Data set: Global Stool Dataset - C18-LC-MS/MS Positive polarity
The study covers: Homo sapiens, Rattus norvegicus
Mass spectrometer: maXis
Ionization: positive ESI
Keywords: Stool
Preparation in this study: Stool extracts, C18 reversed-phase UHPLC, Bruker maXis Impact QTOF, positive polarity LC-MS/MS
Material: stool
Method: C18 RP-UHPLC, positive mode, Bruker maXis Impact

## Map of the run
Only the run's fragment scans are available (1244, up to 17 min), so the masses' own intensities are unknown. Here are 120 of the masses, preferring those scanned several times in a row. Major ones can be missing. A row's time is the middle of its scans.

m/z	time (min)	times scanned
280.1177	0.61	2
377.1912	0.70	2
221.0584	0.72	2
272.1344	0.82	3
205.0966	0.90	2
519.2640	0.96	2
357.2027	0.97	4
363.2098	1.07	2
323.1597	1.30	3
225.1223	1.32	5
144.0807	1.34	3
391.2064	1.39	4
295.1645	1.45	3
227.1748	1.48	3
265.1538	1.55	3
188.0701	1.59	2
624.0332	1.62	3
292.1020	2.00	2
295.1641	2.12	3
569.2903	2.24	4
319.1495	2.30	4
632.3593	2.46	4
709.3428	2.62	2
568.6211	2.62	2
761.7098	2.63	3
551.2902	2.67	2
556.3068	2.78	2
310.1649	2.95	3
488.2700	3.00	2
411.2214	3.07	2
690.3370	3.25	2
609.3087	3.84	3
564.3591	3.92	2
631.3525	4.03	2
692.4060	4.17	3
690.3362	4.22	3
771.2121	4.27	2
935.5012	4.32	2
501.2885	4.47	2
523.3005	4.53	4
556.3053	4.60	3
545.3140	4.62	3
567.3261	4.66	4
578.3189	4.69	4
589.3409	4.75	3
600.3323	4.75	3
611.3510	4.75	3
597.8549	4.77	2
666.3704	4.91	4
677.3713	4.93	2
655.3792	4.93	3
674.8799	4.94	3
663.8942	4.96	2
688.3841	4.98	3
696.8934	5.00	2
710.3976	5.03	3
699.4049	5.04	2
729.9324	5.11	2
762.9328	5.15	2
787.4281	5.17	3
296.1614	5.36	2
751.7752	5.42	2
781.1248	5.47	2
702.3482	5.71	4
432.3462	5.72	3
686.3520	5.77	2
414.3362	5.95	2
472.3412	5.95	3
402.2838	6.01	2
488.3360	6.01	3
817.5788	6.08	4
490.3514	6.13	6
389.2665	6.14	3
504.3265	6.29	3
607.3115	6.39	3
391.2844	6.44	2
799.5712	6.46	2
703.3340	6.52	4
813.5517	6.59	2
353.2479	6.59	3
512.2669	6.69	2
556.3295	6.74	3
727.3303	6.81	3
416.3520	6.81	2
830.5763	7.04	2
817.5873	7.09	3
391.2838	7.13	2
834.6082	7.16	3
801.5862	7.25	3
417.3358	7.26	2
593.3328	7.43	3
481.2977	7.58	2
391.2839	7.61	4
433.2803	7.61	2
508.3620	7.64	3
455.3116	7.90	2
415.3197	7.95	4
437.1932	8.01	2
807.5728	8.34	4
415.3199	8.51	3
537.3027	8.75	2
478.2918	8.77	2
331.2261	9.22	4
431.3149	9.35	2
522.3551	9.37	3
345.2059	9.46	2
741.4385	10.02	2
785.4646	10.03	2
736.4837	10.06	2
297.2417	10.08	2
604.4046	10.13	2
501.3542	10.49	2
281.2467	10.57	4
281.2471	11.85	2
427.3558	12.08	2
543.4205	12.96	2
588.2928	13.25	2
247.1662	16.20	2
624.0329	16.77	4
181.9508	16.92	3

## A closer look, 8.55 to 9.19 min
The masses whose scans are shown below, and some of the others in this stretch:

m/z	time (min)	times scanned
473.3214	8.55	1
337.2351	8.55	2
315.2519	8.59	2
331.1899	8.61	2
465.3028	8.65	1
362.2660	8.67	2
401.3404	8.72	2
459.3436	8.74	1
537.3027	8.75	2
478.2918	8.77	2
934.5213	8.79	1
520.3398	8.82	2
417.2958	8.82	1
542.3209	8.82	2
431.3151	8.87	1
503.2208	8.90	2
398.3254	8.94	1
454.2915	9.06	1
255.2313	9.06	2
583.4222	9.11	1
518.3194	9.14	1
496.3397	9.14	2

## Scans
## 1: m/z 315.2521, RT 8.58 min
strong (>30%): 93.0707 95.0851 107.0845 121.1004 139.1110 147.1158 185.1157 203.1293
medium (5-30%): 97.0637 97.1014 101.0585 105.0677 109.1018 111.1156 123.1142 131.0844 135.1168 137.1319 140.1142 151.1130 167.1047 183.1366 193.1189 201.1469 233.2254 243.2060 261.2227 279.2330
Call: Fragment formulas: 185.1157 C10H17O3+, 139.1110 C9H15O+, 121.1004 C9H13+, 93.0707 C7H9+. Likely formula C18H34O4 ([M+H]+, ion C18H35O4+).

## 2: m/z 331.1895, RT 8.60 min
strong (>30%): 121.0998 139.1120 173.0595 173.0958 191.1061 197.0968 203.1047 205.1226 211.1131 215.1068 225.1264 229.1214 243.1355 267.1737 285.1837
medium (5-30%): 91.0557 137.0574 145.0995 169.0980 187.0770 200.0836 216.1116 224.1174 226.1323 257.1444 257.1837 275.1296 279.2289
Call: Losses from the precursor: CH2O2 to 285.1837, CH2O2 + H2O to 267.1737. Peaks explained: 285.1837 C19H25O2+, 267.1737 C19H23O+, 225.1264 C16H17O+, 215.1068 C14H15O2+. [M+H]+ of C20H26O4; best candidate, uncertain: Carnosol, CC(C)c1cc2c(c(O)c1O)C13CCCC(C)(C)C1CC2OC3=O. Class: Prenol lipids.
Ranked candidates for C20H26O4 [M+H]+:
Carnosol, CC(C)c1cc2c(c(O)c1O)C13CCCC(C)(C)C1CC2OC3=O: 69%
CC(C)c1cc(O)c2c(c1O)C1CC3C(C)(C)CCCC23C(=O)O1: 4%
none of these: 27%

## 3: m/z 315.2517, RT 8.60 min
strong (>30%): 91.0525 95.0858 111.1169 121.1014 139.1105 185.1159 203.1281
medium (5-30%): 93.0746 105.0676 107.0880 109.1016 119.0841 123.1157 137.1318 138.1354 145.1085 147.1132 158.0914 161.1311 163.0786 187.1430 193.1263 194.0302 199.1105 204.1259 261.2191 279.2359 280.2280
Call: Losses from the precursor: 3 H2O to 261.2191. Composition C18H35O4+; not identified further. Some main peaks are unassigned, so the spectrum may be mixed.

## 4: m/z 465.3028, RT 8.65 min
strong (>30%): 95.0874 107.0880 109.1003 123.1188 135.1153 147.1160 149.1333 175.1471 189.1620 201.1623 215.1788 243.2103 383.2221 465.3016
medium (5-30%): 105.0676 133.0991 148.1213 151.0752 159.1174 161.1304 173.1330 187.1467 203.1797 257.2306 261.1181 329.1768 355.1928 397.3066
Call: Assigned product ions: 215.1788 C16H23+, 189.1620 C14H21+. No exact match. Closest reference: 5beta-Cholestane-3alpha,7alpha,26-triol, CC(CO)CCCC(C)C1CCC2C3C(O)CC4CC(O)CCC4(C)C3CCC12C ([M+H-2H2O]+ 385.3465), shifted by +79.9568 (+O3S). That gives C27H45O4S+. Treat the relationship as a lead only.

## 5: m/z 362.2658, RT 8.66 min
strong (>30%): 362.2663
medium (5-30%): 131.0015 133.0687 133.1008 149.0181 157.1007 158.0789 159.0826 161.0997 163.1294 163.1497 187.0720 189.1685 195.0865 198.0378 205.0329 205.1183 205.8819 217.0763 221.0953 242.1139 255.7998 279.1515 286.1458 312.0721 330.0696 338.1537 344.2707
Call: Tentative composition C22H36NO3+. A better scan would help confirm this. Some main peaks are unassigned, so the spectrum may be mixed.

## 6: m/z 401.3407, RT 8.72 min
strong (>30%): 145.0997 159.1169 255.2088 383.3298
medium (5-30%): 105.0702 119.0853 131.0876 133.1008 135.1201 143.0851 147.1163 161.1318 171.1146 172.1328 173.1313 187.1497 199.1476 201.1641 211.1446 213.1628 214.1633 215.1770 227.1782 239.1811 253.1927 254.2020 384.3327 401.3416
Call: Fragments: 383.3298 C27H43O+, 255.2088 C19H27+, 159.1169 C12H15+, 145.0997 C11H13+. Composition C27H45O2+; not identified further.

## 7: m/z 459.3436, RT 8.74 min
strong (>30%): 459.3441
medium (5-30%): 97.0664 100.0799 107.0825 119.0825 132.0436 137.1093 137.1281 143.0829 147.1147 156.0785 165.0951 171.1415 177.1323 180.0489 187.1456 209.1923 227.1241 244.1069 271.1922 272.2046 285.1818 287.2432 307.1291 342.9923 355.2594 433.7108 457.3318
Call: Tentative composition C29H47O4+. A better scan would help confirm this. Some main peaks are unassigned, so the spectrum may be mixed.

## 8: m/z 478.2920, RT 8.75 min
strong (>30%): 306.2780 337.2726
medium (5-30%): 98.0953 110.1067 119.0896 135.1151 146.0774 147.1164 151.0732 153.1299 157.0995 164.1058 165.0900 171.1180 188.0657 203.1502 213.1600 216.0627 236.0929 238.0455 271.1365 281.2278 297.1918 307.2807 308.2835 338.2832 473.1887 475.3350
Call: Peaks explained: 337.2726 C21H37O3+, 306.2780 C20H36NO+. LPE 18:2, C23H44NO7P, [M+H]+; lysophosphatidylethanolamine by its class-specific fragments.

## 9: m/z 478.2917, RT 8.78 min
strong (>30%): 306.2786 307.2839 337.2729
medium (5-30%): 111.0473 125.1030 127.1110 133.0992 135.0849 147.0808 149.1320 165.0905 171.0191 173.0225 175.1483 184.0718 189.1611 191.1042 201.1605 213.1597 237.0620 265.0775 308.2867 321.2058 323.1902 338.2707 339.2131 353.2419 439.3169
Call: Losses from the precursor: C2H8NO4P to 337.2729. Assigned product ions: 337.2729 C21H37O3+, 306.2786 C20H36NO+, 175.1483 C13H19+, 147.0808 C10H11O+. Tentative composition C23H45NO7P+. Class: Glycerophospholipids.

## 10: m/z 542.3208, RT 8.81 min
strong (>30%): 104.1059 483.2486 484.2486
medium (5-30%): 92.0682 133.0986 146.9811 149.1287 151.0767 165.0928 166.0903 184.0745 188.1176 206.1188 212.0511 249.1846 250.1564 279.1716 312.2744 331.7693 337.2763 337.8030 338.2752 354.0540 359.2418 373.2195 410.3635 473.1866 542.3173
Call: Losses from the precursor: C3H9N to 483.2486. Probably LPC 18:2, C26H50NO7P, as [M+Na]+. Another ion of the same compound would help confirm this.

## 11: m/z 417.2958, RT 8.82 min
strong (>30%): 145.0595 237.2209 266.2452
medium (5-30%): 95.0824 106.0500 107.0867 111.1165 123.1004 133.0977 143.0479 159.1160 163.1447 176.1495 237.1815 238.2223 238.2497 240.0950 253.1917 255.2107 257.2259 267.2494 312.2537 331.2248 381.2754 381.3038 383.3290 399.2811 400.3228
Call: Losses from the precursor: 2 H2O to 381.2754. Likely formula C21H40N2O6 ([M+H]+, ion C21H41N2O6+). A better scan would help confirm this.
Ranked candidates for C21H40N2O6 [M+H]+:
CCCCCCCCCCCCCC(O)CC(=O)NCC(=O)NC(CO)C(=O)O (in silico): 12%
CC(C)CCCCCCCCCCC(O)CC(=O)NCC(=O)NC(CO)C(=O)O (in silico): 5%
none of these: 83%

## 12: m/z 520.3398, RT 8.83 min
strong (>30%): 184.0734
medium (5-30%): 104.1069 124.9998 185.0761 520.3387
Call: Appears at about the same time as scan 10, and together they fit one molecule, C26H50NO7P, as [M+Na]+ there and [M+H]+ here. Assigned product ions: 184.0734 C5H15NO4P+, 124.9998 C2H6O4P+, 104.1069 C5H14NO+. Level 3: LPC 18:2 | C26H50NO7P | [M+H]+. The chain is known only by its carbons and double bonds.

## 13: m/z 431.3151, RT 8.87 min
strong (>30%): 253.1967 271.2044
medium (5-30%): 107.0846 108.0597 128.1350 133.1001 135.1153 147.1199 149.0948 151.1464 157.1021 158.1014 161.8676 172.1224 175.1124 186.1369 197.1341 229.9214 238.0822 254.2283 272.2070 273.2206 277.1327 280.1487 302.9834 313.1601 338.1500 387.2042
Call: Fragment formulas: 271.2044 C19H27O+, 175.1124 C12H15O+, 135.1153 C10H15+. Composition C27H43O4+; not identified further.

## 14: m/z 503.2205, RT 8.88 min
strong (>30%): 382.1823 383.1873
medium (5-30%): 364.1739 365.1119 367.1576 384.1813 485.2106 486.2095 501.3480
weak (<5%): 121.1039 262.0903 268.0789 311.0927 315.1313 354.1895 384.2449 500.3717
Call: Losses from the precursor: H2O to 485.2106. Candidate ion formulas, none certain: C26H35N2O6S+ 0.28.

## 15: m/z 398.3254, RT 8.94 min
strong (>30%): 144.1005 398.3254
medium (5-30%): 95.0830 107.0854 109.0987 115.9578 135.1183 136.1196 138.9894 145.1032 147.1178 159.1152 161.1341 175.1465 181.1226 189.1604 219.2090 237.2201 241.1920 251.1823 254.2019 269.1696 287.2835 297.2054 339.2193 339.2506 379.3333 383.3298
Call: Losses from the precursor: C3H9N to 339.2506. Fragments: 339.2506 C20H35O4+, 144.1005 C7H14NO2+. Tentative composition C23H44NO4+.

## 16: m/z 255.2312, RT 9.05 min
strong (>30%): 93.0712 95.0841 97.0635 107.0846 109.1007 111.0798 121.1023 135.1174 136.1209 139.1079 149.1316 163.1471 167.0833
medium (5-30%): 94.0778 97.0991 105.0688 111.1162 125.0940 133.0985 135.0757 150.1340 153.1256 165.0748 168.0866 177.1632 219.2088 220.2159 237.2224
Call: Losses from the precursor: 2 H2O to 219.2088. Composition C16H31O2+; not identified further. A better scan would help confirm this.

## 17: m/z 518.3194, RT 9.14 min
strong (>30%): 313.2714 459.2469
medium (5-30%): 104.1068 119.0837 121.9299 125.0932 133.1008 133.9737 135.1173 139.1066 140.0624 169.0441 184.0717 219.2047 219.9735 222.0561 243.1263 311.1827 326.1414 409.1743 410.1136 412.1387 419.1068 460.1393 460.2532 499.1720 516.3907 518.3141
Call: Losses from the precursor: C3H9N to 459.2469. Assigned ions: 459.2469 C21H41NaO7P+, 313.2714 C19H37O3+, 133.1008 C10H13+, 104.1068 C5H14NO+. Tentatively the lipid LPC 16:0 (C24H50NO7P, [M+Na]+).

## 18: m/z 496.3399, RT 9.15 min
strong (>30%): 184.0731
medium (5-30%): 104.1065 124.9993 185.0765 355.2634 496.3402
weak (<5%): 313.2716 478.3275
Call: Appears at about the same time as scan 17, and the two masses fit one molecule, C24H50NO7P, as [M+Na]+ there and [M+H]+ here. LPC 16:0, C24H50NO7P, [M+H]+; lysophosphatidylcholine by its class-specific fragments.

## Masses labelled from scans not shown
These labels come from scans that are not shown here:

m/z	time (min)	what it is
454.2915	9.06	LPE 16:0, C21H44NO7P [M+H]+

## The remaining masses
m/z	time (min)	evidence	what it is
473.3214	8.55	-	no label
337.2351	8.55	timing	probably [M+Na]+ of the molecule that gives 315.2519 (C18H34O4)
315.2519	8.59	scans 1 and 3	probably C18H34O4 [M+H]+
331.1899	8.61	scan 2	tentatively Carnosol, C20H26O4 [M+H]+
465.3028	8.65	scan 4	C27H45O4S+
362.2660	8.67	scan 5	tentatively C22H36NO3+ (the spectrum may be mixed)
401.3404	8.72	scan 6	C27H45O2+
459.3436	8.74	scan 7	tentatively C29H47O4+ (the spectrum may be mixed)
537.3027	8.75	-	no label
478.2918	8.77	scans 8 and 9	LPE 18:2, C23H44NO7P [M+H]+
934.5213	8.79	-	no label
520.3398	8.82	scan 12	LPC 18:2, C26H50NO7P [M+H]+
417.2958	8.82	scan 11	probably C21H40N2O6 [M+H]+
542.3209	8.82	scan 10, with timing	probably [M+Na]+ of the molecule that gives 520.3398 (LPC 18:2)
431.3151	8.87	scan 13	probably C27H43O4+
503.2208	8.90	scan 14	no label
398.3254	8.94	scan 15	tentatively C23H44NO4+
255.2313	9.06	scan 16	probably C16H31O2+
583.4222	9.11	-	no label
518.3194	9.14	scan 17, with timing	probably [M+Na]+ of the molecule that gives 496.3397 (LPC 16:0)
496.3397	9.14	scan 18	LPC 16:0, C24H50NO7P [M+H]+

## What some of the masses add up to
- At 8.59 min, 2 masses probably come from one molecule, C18H34O4: 315.2519 [M+H]+ and 337.2351 [M+Na]+.
- At 8.82 min, 2 masses probably come from one molecule, LPC 18:2 (C26H50NO7P): 520.3398 [M+H]+ and 542.3209 [M+Na]+.
- At 9.14 min, 2 masses probably come from one molecule, LPC 16:0 (C24H50NO7P): 496.3397 [M+H]+ and 518.3194 [M+Na]+.